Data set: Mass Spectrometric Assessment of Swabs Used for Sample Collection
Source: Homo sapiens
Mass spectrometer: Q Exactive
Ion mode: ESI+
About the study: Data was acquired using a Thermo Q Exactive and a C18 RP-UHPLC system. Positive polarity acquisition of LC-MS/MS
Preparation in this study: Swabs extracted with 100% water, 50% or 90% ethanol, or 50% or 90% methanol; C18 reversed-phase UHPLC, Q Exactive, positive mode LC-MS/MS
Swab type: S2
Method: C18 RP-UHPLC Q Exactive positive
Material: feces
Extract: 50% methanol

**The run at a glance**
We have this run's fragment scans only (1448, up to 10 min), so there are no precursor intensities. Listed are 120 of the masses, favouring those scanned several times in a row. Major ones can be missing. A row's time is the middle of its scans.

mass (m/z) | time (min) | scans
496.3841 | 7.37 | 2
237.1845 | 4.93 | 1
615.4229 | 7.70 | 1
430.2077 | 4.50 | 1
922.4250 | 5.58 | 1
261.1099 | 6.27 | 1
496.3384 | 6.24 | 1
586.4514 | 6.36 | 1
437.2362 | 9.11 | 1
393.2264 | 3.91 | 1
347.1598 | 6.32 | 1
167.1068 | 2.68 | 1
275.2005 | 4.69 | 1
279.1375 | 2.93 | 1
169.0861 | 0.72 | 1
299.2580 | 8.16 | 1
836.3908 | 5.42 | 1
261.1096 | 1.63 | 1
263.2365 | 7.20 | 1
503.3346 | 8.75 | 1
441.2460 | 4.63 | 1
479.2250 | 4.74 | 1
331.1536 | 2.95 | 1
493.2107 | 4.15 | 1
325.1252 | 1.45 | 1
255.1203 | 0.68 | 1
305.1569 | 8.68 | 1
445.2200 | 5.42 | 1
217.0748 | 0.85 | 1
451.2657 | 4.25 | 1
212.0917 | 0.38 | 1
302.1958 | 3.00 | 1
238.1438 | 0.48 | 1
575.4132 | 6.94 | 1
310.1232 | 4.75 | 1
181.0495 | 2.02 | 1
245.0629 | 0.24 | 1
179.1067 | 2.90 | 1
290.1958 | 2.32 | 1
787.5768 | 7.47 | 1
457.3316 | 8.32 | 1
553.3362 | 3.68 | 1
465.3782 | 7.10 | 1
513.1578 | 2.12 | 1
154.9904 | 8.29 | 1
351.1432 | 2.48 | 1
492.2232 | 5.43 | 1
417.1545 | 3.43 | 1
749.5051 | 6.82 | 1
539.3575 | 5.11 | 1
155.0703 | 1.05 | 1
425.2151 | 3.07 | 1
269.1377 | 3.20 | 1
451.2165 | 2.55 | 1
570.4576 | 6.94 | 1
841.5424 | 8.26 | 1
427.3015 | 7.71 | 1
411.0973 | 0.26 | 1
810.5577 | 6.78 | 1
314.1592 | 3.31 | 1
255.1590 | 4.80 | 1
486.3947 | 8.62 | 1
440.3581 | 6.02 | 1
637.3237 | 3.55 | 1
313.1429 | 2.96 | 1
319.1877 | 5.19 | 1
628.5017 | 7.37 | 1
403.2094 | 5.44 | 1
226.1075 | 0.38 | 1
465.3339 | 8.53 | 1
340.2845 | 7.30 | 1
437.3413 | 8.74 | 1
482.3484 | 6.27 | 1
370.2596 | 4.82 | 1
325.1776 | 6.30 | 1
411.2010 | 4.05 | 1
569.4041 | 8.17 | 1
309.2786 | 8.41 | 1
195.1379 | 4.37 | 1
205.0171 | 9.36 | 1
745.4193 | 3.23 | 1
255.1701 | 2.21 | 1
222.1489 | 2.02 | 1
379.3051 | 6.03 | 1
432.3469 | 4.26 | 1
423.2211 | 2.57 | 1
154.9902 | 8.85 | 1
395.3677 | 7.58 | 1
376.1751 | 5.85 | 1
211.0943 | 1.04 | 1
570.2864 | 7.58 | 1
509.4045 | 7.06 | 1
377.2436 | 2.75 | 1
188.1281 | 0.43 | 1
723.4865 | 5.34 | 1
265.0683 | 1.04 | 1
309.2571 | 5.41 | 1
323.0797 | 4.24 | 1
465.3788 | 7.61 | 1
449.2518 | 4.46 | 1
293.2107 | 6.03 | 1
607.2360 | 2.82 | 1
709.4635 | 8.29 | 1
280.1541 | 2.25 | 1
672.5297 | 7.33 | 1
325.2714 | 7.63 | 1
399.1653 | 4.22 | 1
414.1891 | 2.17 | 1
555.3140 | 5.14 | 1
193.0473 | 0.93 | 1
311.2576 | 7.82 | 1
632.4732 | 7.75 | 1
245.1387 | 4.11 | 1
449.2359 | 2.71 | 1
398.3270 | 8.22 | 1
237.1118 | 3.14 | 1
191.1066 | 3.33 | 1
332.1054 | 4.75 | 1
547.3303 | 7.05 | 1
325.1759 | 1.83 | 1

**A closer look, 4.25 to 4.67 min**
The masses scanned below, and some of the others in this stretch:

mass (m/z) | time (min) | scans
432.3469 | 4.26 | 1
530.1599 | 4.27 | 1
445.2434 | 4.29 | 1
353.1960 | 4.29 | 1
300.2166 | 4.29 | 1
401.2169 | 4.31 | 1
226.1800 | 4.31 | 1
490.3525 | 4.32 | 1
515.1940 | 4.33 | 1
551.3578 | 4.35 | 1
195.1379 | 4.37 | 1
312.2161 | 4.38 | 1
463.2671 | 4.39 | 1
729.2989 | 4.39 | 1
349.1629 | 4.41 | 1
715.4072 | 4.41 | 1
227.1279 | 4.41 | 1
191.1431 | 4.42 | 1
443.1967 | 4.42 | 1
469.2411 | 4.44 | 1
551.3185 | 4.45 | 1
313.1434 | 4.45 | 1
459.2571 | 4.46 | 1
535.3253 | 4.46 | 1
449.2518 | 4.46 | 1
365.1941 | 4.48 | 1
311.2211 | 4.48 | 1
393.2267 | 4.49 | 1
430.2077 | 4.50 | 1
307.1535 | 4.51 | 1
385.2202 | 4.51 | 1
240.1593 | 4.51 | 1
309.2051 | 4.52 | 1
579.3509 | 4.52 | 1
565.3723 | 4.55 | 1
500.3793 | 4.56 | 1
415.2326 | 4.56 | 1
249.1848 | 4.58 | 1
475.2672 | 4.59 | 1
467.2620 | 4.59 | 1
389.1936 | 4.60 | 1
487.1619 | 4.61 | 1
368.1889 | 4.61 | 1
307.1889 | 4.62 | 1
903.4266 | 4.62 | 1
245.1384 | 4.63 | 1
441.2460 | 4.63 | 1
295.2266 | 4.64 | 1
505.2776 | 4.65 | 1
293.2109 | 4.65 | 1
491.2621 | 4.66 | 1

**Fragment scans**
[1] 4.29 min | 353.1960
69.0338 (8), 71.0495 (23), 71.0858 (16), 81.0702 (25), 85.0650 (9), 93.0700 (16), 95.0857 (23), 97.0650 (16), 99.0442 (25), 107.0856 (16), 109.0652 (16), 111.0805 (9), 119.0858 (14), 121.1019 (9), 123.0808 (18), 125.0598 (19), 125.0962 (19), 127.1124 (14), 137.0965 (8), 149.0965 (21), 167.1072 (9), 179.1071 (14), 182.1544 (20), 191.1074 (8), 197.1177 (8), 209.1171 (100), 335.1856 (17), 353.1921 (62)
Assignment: The ion is C19H29O6+.
Peak formulas, by exact mass:
- 353.1921: C19H29O6+ precursor
- 335.1856: C19H27O5+ loss of H2O
- 209.1171: C12H17O3+
- 197.1177: C11H17O3+
- 191.1074: C12H15O2+
- 179.1071: C11H15O2+
- 167.1072: C10H15O2+
- 149.0965: C10H13O+
- 137.0965: C9H13O+
- 127.1124: C8H15O+
- 125.0962: C8H13O+
- 125.0598: C7H9O2+
- 123.0808: C8H11O+
- 121.1019: C9H13+
- 119.0858: C9H11+
- 111.0805: C7H11O+
- 109.0652: C7H9O+
- 107.0856: C8H11+
- 99.0442: C5H7O2+
- 97.0650: C6H9O+
- 95.0857: C7H11+
- 93.0700: C7H9+
- 85.0650: C5H9O+
- 81.0702: C6H9+
- 71.0858: C5H11+
- 71.0495: C4H7O+
- 69.0338: C4H5O+

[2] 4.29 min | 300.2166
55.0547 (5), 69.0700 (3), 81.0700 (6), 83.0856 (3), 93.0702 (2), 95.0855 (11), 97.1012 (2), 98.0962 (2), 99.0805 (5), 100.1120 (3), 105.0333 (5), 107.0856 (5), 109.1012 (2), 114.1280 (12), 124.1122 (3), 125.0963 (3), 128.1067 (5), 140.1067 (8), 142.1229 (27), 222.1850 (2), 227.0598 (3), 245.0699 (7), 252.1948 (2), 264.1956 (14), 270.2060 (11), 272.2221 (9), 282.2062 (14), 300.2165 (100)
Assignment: The ion is C16H30NO4+.
Peak formulas, by exact mass:
- 300.2165: C16H30NO4+ precursor
- 282.2062: C16H28NO3+ loss of H2O
- 272.2221: C15H30NO3+ loss of CO
- 270.2060: C15H28NO3+ loss of CH2O
- 264.1956: C16H26NO2+ loss of 2 H2O
- 222.1850: C14H24NO+ loss of C2H6O3
- 142.1229: C8H16NO+
- 140.1067: C8H14NO+
- 128.1067: C7H14NO+
- 125.0963: C8H13O+
- 124.1122: C8H14N+
- 114.1280: C7H16N+
- 109.1012: C8H13+
- 107.0856: C8H11+
- 105.0333: C7H5O+
- 100.1120: C6H14N+
- 99.0805: C6H11O+
- 98.0962: C6H12N+
- 97.1012: C7H13+
- 95.0855: C7H11+
- 93.0702: C7H9+
- 83.0856: C6H11+
- 81.0700: C6H9+
- 69.0700: C5H9+
- 55.0547: C4H7+

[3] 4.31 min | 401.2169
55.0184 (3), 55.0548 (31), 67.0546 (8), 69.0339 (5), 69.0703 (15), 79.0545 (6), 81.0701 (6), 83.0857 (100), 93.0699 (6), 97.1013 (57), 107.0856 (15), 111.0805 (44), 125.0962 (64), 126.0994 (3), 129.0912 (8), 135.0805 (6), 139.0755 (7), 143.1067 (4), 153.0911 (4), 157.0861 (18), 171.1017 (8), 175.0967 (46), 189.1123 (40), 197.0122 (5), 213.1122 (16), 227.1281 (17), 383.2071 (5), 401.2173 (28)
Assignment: Tentative composition C20H33O8+.
Peak formulas, by exact mass:
- 401.2173: C20H33O8+ precursor
- 383.2071: C20H31O7+ loss of H2O
- 227.1281: C12H19O4+
- 213.1122: C11H17O4+
- 189.1123: C9H17O4+
- 175.0967: C8H15O4+
- 171.1017: C9H15O3+
- 157.0861: C8H13O3+
- 143.1067: C8H15O2+
- 139.0755: C8H11O2+
- 135.0805: C9H11O+
- 129.0912: C7H13O2+
- 125.0962: C8H13O+
- 111.0805: C7H11O+
- 107.0856: C8H11+
- 97.1013: C7H13+
- 93.0699: C7H9+
- 83.0857: C6H11+
- 81.0701: C6H9+
- 79.0545: C6H7+
- 69.0703: C5H9+
- 69.0339: C4H5O+
- 67.0546: C5H7+
- 55.0548: C4H7+

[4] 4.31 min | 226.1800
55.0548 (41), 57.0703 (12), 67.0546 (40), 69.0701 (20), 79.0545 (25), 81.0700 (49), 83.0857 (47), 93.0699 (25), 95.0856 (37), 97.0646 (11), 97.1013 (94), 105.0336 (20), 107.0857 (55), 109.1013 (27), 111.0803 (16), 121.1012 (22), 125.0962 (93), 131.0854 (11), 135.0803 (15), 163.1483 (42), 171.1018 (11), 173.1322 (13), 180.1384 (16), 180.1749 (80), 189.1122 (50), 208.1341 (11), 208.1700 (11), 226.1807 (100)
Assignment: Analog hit: FA 13:1;O2 | [M+H-H2O]+ | delta -0.9840 | +HN -O. 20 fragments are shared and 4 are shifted. That gives C13H24NO2+. The scaffold is a hypothesis.
Peak formulas, by exact mass:
- 226.1807: C13H24NO2+ precursor
- 180.1749: C12H22N+ loss of CH2O2
- 163.1483: C12H19+ loss of CH5NO2
- 125.0962: C8H13O+
- 121.1012: C9H13+
- 111.0803: C7H11O+
- 109.1013: C8H13+
- 107.0857: C8H11+
- 97.1013: C7H13+
- 97.0646: C6H9O+
- 95.0856: C7H11+
- 93.0699: C7H9+
- 83.0857: C6H11+
- 81.0700: C6H9+
- 79.0545: C6H7+
- 69.0701: C5H9+
- 67.0546: C5H7+
- 57.0703: C4H9+
- 55.0548: C4H7+

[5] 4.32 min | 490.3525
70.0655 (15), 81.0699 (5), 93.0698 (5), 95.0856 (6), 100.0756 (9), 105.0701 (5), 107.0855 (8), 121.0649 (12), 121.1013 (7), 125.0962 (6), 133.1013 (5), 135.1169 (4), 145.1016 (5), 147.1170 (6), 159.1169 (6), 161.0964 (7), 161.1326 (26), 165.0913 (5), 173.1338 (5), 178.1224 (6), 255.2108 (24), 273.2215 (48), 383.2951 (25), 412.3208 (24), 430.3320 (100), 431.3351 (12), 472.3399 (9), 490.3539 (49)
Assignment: The ion is C29H48NO5+. Likely class: Steroids and steroid derivatives.
Peak formulas, by exact mass:
- 490.3539: C29H48NO5+ precursor
- 430.3320: C27H44NO3+ loss of C2H4O2
- 412.3208: C27H42NO2+ loss of C2H6O3
- 383.2951: C26H39O2+
- 273.2215: C19H29O+
- 255.2108: C19H27+
- 178.1224: C11H16NO+
- 165.0913: C10H13O2+
- 161.1326: C12H17+
- 161.0964: C11H13O+
- 159.1169: C12H15+
- 147.1170: C11H15+
- 145.1016: C11H13+
- 135.1169: C10H15+
- 133.1013: C10H13+
- 125.0962: C8H13O+
- 121.1013: C9H13+
- 121.0649: C8H9O+
- 107.0855: C8H11+
- 105.0701: C8H9+
- 100.0756: C5H10NO+
- 95.0856: C7H11+
- 93.0698: C7H9+
- 81.0699: C6H9+
- 70.0655: C4H8N+

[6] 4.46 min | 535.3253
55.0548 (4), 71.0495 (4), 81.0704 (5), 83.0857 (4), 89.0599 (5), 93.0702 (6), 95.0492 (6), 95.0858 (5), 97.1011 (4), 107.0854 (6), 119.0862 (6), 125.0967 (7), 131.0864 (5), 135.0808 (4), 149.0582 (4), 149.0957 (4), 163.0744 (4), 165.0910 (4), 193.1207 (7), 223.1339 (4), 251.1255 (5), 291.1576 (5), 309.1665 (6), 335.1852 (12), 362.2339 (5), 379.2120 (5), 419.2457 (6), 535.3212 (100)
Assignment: Fragments with one fitting formula: 135.0808 C9H11O+, 125.0967 C8H13O+, 119.0862 C9H11+, 107.0854 C8H11+, 97.1011 C7H13+, 95.0858 C7H11+, 95.0492 C6H7O+, 93.0702 C7H9+, 89.0599 C4H9O2+, 83.0857 C6H11+, 81.0704 C6H9+, 71.0495 C4H7O+, 55.0548 C4H7+. No formula scored well. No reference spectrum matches.

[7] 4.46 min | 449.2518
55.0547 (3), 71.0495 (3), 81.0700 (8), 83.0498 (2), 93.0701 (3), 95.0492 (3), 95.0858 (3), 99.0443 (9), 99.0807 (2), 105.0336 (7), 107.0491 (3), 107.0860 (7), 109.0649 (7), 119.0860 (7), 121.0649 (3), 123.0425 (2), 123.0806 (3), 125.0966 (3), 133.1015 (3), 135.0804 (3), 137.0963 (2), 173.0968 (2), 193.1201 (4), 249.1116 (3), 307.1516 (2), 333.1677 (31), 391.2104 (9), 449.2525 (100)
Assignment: Tentative composition C23H38NaO7+. A better scan would help confirm this.
Peak formulas, by exact mass:
- 449.2525: C23H38NaO7+ precursor
- 333.1677: C17H26NaO5+
- 307.1516: C15H24NaO5+
- 249.1116: C14H17O4+
- 193.1201: C10H18NaO2+
- 173.0968: C12H13O+
- 137.0963: C9H13O+
- 135.0804: C9H11O+
- 133.1015: C10H13+
- 125.0966: C8H13O+
- 123.0806: C8H11O+
- 123.0425: C5H8NaO2+
- 121.0649: C8H9O+
- 119.0860: C9H11+
- 109.0649: C7H9O+
- 107.0860: C8H11+
- 107.0491: C7H7O+
- 105.0336: C7H5O+
- 99.0807: C6H11O+
- 99.0443: C5H7O2+
- 95.0858: C7H11+
- 95.0492: C6H7O+
- 93.0701: C7H9+
- 83.0498: C5H7O+
- 81.0700: C6H9+
- 71.0495: C4H7O+
- 55.0547: C4H7+

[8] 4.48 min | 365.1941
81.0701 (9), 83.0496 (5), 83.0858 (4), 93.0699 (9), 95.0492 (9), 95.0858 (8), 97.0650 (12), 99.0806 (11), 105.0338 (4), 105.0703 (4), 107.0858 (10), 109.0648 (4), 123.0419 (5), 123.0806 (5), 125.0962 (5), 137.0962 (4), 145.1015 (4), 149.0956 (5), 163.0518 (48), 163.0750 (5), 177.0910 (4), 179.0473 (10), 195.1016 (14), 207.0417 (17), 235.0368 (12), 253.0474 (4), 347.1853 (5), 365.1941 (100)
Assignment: Tentative composition C18H30NaO6+. A better scan would help confirm this.
Peak formulas, by exact mass:
- 365.1941: C18H30NaO6+ precursor
- 195.1016: C11H15O3+
- 177.0910: C11H13O2+
- 163.0750: C10H11O2+
- 149.0956: C10H13O+
- 145.1015: C11H13+
- 137.0962: C9H13O+
- 125.0962: C8H13O+
- 123.0806: C8H11O+
- 123.0419: C5H8NaO2+
- 109.0648: C7H9O+
- 107.0858: C8H11+
- 105.0703: C8H9+
- 105.0338: C7H5O+
- 99.0806: C6H11O+
- 97.0650: C6H9O+
- 95.0858: C7H11+
- 95.0492: C6H7O+
- 93.0699: C7H9+
- 83.0858: C6H11+
- 83.0496: C5H7O+
- 81.0701: C6H9+

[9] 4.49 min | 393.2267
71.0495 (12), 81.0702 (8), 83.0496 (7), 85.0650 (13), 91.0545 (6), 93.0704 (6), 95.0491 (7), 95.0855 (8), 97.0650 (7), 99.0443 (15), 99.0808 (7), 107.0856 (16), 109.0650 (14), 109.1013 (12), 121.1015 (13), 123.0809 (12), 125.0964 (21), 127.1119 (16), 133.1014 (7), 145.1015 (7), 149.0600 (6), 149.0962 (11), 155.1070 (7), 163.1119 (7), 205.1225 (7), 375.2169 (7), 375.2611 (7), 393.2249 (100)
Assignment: Likely formula C20H34O6 ([M+Na]+, ion C20H34NaO6+).
Peak formulas, by exact mass:
- 393.2249: C20H34NaO6+ precursor
- 205.1225: C13H17O2+
- 163.1119: C11H15O+
- 155.1070: C9H15O2+
- 149.0962: C10H13O+
- 149.0600: C9H9O2+
- 145.1015: C11H13+
- 133.1014: C10H13+
- 127.1119: C8H15O+
- 125.0964: C8H13O+
- 123.0809: C8H11O+
- 121.1015: C9H13+
- 109.1013: C8H13+
- 109.0650: C7H9O+
- 107.0856: C8H11+
- 99.0808: C6H11O+
- 99.0443: C5H7O2+
- 97.0650: C6H9O+
- 95.0855: C7H11+
- 95.0491: C6H7O+
- 93.0704: C7H9+
- 91.0545: C7H7+
- 85.0650: C5H9O+
- 83.0496: C5H7O+
- 81.0702: C6H9+
- 71.0495: C4H7O+

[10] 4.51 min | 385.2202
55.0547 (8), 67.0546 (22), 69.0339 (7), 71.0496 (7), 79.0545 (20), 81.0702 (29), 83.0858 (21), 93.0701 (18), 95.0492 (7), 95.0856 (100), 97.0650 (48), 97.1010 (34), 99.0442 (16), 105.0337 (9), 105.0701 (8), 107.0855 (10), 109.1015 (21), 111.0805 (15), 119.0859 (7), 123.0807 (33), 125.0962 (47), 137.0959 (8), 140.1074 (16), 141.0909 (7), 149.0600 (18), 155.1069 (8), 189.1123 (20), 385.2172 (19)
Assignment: Tentative composition C20H33O7+. A better scan would help confirm this.
Peak formulas, by exact mass:
- 189.1123: C9H17O4+
- 155.1069: C9H15O2+
- 149.0600: C9H9O2+
- 141.0909: C8H13O2+
- 137.0959: C9H13O+
- 125.0962: C8H13O+
- 123.0807: C8H11O+
- 119.0859: C9H11+
- 111.0805: C7H11O+
- 109.1015: C8H13+
- 107.0855: C8H11+
- 105.0701: C8H9+
- 105.0337: C7H5O+
- 99.0442: C5H7O2+
- 97.1010: C7H13+
- 97.0650: C6H9O+
- 95.0856: C7H11+
- 95.0492: C6H7O+
- 93.0701: C7H9+
- 83.0858: C6H11+
- 81.0702: C6H9+
- 79.0545: C6H7+
- 71.0496: C4H7O+
- 69.0339: C4H5O+
- 67.0546: C5H7+
- 55.0547: C4H7+

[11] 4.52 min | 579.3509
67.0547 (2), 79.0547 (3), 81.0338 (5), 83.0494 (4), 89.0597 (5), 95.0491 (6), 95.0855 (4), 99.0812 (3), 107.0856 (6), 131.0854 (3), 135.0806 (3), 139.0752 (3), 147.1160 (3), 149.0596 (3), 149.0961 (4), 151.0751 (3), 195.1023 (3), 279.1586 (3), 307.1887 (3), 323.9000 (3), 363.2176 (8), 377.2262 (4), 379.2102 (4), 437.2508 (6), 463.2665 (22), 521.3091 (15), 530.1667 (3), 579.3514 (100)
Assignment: Tentative composition C32H51O9+. A better scan would help confirm this.
Peak formulas, by exact mass:
- 579.3514: C32H51O9+ precursor
- 363.2176: C21H31O5+
- 279.1586: C16H23O4+
- 195.1023: C11H15O3+
- 151.0751: C9H11O2+
- 149.0961: C10H13O+
- 149.0596: C9H9O2+
- 139.0752: C8H11O2+
- 135.0806: C9H11O+
- 131.0854: C10H11+
- 107.0856: C8H11+
- 99.0812: C6H11O+
- 95.0855: C7H11+
- 95.0491: C6H7O+
- 83.0494: C5H7O+
- 81.0338: C5H5O+
- 79.0547: C6H7+
- 67.0547: C5H7+

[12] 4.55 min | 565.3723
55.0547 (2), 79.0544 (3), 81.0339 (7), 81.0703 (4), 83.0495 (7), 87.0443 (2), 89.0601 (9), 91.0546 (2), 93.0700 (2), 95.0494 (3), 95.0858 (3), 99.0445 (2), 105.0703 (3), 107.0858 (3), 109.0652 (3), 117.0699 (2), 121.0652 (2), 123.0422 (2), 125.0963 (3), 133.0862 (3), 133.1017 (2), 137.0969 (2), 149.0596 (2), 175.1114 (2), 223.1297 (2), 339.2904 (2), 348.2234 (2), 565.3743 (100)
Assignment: Formula candidates: C32H53O8+ 0.77. Under C32H53O8+: assigned ions: 339.2904 C21H39O3+, 175.1114 C12H15O+, 149.0596 C9H9O2+, 137.0969 C9H13O+, 133.1017 C10H13+, 125.0963 C8H13O+, 121.0652 C8H9O+, 117.0699 C9H9+, 109.0652 C7H9O+, 107.0858 C8H11+, 105.0703 C8H9+, 99.0445 C5H7O2+, 95.0858 C7H11+, 95.0494 C6H7O+, 93.0700 C7H9+, 91.0546 C7H7+, 87.0443 C4H7O2+, 83.0495 C5H7O+, 81.0703 C6H9+, 81.0339 C5H5O+, 79.0544 C6H7+, 55.0547 C4H7+. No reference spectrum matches.

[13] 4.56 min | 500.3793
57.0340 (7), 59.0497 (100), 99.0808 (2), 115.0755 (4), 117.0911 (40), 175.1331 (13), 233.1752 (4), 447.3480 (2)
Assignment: Likely PPG (8), CC(O)COC(C)COC(C)COC(C)COC(C)COC(C)COC(C)COC(C)CO (C24H50O9, [M+NH4]+). Likely class: Organooxygen compounds.
Peak formulas, by exact mass:
- 175.1331: C9H19O3+
- 117.0911: C6H13O2+
- 59.0497: C3H7O+
- 57.0340: C3H5O+
Structure candidates for C24H50O9 [M+NH4]+, most likely first:
- PPG (8), CC(O)COC(C)COC(C)COC(C)COC(C)COC(C)COC(C)COC(C)CO, p=72%
- CC(O)COC(C)COC(C)COC(C)COCC(C)OCC(C)OCC(C)OCC(C)O, p=6%
- something else, p=22%

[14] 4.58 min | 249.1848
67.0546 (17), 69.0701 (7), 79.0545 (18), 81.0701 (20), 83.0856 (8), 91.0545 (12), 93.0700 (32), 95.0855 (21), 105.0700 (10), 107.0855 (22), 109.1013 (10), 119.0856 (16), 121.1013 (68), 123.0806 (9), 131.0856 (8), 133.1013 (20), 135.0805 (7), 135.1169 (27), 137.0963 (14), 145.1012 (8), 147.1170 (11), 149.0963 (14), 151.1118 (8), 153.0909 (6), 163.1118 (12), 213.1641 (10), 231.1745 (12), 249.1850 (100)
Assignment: The ion is C16H25O2+.
Peak formulas, by exact mass:
- 249.1850: C16H25O2+ precursor
- 231.1745: C16H23O+ loss of H2O
- 213.1641: C16H21+ loss of 2 H2O
- 163.1118: C11H15O+ loss of C5H10O
- 153.0909: C9H13O2+ loss of C7H12
- 151.1118: C10H15O+ loss of C6H10O
- 149.0963: C10H13O+
- 147.1170: C11H15+
- 145.1012: C11H13+
- 137.0963: C9H13O+
- 135.1169: C10H15+
- 135.0805: C9H11O+
- 133.1013: C10H13+
- 131.0856: C10H11+
- 123.0806: C8H11O+
- 121.1013: C9H13+
- 119.0856: C9H11+
- 109.1013: C8H13+
- 107.0855: C8H11+
- 105.0700: C8H9+
- 95.0855: C7H11+
- 93.0700: C7H9+
- 91.0545: C7H7+
- 83.0856: C6H11+
- 81.0701: C6H9+
- 79.0545: C6H7+
- 69.0701: C5H9+
- 67.0546: C5H7+

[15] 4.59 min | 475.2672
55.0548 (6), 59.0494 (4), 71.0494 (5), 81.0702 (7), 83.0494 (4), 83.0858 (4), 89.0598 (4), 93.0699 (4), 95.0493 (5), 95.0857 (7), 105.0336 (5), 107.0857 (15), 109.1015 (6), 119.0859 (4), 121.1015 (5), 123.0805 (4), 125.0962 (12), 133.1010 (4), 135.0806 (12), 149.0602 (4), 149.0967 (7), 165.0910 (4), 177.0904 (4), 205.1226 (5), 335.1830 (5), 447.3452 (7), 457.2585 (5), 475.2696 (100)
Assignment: Neutral losses: H2O to 457.2585. Formula candidates: C27H39O7+ 0.69. Under C27H39O7+: peaks explained: 457.2585 C27H37O6+, 205.1226 C13H17O2+, 177.0904 C11H13O2+, 165.0910 C10H13O2+, 149.0967 C10H13O+, 149.0602 C9H9O2+, 135.0806 C9H11O+, 133.1010 C10H13+, 125.0962 C8H13O+, 123.0805 C8H11O+, 121.1015 C9H13+, 119.0859 C9H11+, 109.1015 C8H13+, 107.0857 C8H11+, 105.0336 C7H5O+, 95.0857 C7H11+, 95.0493 C6H7O+, 93.0699 C7H9+, 83.0858 C6H11+, 83.0494 C5H7O+, 81.0702 C6H9+, 71.0494 C4H7O+, 59.0494 C3H7O+, 55.0548 C4H7+. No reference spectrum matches.

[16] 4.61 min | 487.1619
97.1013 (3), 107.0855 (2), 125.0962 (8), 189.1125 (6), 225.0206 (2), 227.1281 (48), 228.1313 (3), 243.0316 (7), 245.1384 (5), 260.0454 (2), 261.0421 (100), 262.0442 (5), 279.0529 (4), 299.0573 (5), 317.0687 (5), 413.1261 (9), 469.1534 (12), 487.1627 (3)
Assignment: Neutral losses: H2O to 469.1534. Fragments with one fitting formula: 125.0962 C8H13O+. Formula candidates: C21H28N4NaO6S+ 0.25. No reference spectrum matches.

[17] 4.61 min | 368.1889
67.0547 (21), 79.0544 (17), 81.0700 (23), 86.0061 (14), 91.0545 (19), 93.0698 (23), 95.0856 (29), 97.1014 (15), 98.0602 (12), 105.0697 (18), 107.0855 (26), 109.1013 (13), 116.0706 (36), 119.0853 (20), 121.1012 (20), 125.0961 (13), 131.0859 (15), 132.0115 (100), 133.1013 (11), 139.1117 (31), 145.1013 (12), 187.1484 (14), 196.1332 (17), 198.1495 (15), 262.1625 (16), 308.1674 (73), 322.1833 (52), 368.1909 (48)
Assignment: Likely formula C19H29NO4S ([M+H]+, ion C19H30NO4S+).
Peak formulas, by exact mass:
- 368.1909: C19H30NO4S+ precursor
- 322.1833: C18H28NO2S+ loss of CH2O2
- 308.1674: C17H26NO2S+ loss of C2H4O2
- 262.1625: C16H24NS+
- 198.1495: C11H20NO2+
- 196.1332: C11H18NO2+
- 187.1484: C14H19+
- 145.1013: C11H13+
- 139.1117: C9H15O+
- 133.1013: C10H13+
- 132.0115: C4H6NO2S+
- 131.0859: C10H11+
- 125.0961: C8H13O+
- 121.1012: C9H13+
- 119.0853: C9H11+
- 116.0706: C5H10NO2+
- 109.1013: C8H13+
- 107.0855: C8H11+
- 105.0697: C8H9+
- 98.0602: C5H8NO+
- 97.1014: C7H13+
- 95.0856: C7H11+
- 93.0698: C7H9+
- 91.0545: C7H7+
- 86.0061: C3H4NS+
- 81.0700: C6H9+
- 79.0544: C6H7+
- 67.0547: C5H7+

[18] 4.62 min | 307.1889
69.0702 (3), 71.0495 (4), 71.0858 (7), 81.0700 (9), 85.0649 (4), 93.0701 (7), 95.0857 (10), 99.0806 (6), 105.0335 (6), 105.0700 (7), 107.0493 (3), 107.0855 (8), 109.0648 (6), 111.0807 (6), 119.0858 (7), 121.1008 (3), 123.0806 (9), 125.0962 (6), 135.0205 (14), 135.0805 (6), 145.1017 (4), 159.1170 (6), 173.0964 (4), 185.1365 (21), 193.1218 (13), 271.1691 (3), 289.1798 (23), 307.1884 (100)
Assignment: Neutral losses: H2O to 289.1798, 2 H2O to 271.1691. Fragments with one fitting formula: 159.1170 C12H15+, 135.0805 C9H11O+, 125.0962 C8H13O+, 123.0806 C8H11O+, 121.1008 C9H13+, 119.0858 C9H11+, 111.0807 C7H11O+, 109.0648 C7H9O+, 107.0855 C8H11+, 107.0493 C7H7O+, 105.0700 C8H9+, 99.0806 C6H11O+, 95.0857 C7H11+, 93.0701 C7H9+, 85.0649 C5H9O+, 81.0700 C6H9+, 71.0858 C5H11+, 71.0495 C4H7O+, 69.0702 C5H9+. No formula scored well. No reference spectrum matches.

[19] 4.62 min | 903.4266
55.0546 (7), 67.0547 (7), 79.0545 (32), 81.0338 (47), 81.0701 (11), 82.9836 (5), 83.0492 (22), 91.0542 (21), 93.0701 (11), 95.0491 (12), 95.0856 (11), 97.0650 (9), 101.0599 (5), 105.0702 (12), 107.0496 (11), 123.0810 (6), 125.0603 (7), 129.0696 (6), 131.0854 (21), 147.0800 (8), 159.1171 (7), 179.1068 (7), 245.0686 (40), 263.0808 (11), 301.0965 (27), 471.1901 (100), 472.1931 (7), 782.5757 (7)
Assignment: Fragments with one fitting formula: 159.1171 C12H15+, 131.0854 C10H11+, 129.0696 C10H9+, 125.0603 C7H9O2+, 123.0810 C8H11O+, 107.0496 C7H7O+, 105.0702 C8H9+, 101.0599 C5H9O2+, 97.0650 C6H9O+, 95.0856 C7H11+, 95.0491 C6H7O+, 93.0701 C7H9+, 91.0542 C7H7+, 83.0492 C5H7O+, 81.0701 C6H9+, 81.0338 C5H5O+, 79.0545 C6H7+, 67.0547 C5H7+, 55.0546 C4H7+. No formula scored well. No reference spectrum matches.

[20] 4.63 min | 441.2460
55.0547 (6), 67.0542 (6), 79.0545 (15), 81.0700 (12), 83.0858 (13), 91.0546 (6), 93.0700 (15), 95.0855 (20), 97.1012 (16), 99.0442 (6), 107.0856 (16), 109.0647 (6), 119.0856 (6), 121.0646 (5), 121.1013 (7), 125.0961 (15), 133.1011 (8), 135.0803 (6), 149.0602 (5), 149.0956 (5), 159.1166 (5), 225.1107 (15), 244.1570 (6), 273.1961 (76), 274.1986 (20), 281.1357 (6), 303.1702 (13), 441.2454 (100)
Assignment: Tentative composition C21H38NaO8+. This ion alone may not settle the call.
Peak formulas, by exact mass:
- 441.2454: C21H38NaO8+ precursor
- 281.1357: C13H22NaO5+
- 225.1107: C10H18NaO4+
- 159.1166: C12H15+
- 149.0956: C10H13O+
- 149.0602: C9H9O2+
- 135.0803: C9H11O+
- 133.1011: C10H13+
- 125.0961: C8H13O+
- 121.1013: C9H13+
- 121.0646: C8H9O+
- 119.0856: C9H11+
- 109.0647: C7H9O+
- 107.0856: C8H11+
- 99.0442: C5H7O2+
- 97.1012: C7H13+
- 95.0855: C7H11+
- 93.0700: C7H9+
- 91.0546: C7H7+
- 83.0858: C6H11+
- 81.0700: C6H9+
- 79.0545: C6H7+
- 67.0542: C5H7+
- 55.0547: C4H7+

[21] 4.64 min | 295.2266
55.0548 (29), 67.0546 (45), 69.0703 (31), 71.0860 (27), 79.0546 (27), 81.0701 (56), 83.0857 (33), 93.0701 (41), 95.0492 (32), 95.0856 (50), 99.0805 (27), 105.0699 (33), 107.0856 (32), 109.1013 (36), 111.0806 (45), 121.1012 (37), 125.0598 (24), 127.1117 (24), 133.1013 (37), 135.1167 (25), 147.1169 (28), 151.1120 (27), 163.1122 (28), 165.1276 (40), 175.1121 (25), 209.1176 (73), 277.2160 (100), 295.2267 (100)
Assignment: Likely formula C18H30O3 ([M+H]+, ion C18H31O3+). Likely class: Fatty Acyls.
Peak formulas, by exact mass:
- 295.2267: C18H31O3+ precursor
- 277.2160: C18H29O2+ loss of H2O
- 209.1176: C12H17O3+ loss of C6H14
- 165.1276: C11H17O+
- 163.1122: C11H15O+
- 151.1120: C10H15O+
- 147.1169: C11H15+
- 135.1167: C10H15+
- 133.1013: C10H13+
- 127.1117: C8H15O+
- 125.0598: C7H9O2+
- 121.1012: C9H13+
- 111.0806: C7H11O+
- 109.1013: C8H13+
- 107.0856: C8H11+
- 105.0699: C8H9+
- 99.0805: C6H11O+
- 95.0856: C7H11+
- 95.0492: C6H7O+
- 93.0701: C7H9+
- 83.0857: C6H11+
- 81.0701: C6H9+
- 79.0546: C6H7+
- 71.0860: C5H11+
- 69.0703: C5H9+
- 67.0546: C5H7+
- 55.0548: C4H7+

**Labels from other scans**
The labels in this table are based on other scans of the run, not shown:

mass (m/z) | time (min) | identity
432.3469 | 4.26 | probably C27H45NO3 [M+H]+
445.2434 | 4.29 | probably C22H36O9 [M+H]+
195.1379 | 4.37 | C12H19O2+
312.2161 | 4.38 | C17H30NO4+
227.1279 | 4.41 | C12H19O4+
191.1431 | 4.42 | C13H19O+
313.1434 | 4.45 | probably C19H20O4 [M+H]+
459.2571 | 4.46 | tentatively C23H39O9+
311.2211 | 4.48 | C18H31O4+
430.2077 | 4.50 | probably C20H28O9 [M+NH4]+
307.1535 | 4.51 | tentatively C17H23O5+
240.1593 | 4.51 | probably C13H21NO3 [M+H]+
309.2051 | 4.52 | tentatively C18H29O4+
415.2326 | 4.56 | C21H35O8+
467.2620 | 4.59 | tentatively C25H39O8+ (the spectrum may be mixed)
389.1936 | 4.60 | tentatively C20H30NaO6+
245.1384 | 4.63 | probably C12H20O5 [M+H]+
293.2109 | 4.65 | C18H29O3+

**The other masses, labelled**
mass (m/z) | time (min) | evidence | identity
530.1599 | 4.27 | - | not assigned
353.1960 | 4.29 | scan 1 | C19H29O6+
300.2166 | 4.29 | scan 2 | C16H30NO4+
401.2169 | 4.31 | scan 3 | tentatively C20H33O8+
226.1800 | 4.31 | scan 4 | C13H24NO2+
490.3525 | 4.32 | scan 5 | C29H48NO5+
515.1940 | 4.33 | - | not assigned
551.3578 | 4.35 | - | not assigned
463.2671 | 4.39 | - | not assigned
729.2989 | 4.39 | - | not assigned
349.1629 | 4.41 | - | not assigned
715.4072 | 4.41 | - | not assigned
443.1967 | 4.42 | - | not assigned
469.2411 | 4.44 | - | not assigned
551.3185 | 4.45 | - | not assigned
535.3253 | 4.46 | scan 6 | not assigned
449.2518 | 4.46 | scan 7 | tentatively C23H38NaO7+
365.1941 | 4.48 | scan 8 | tentatively C18H30NaO6+
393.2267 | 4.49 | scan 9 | probably C20H34O6 [M+Na]+
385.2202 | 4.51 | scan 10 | tentatively C20H33O7+
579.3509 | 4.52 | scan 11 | tentatively C32H51O9+
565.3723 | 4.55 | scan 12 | not assigned
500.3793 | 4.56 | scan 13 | likely PPG (8), C24H50O9 [M+NH4]+, usually a lab contaminant
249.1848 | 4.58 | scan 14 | C16H25O2+
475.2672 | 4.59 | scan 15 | not assigned
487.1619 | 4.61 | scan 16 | not assigned
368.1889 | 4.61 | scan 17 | probably C19H29NO4S [M+H]+
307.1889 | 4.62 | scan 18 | not assigned
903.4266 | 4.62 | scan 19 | not assigned
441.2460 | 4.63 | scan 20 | tentatively C21H38NaO8+
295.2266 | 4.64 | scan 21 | probably C18H30O3 [M+H]+
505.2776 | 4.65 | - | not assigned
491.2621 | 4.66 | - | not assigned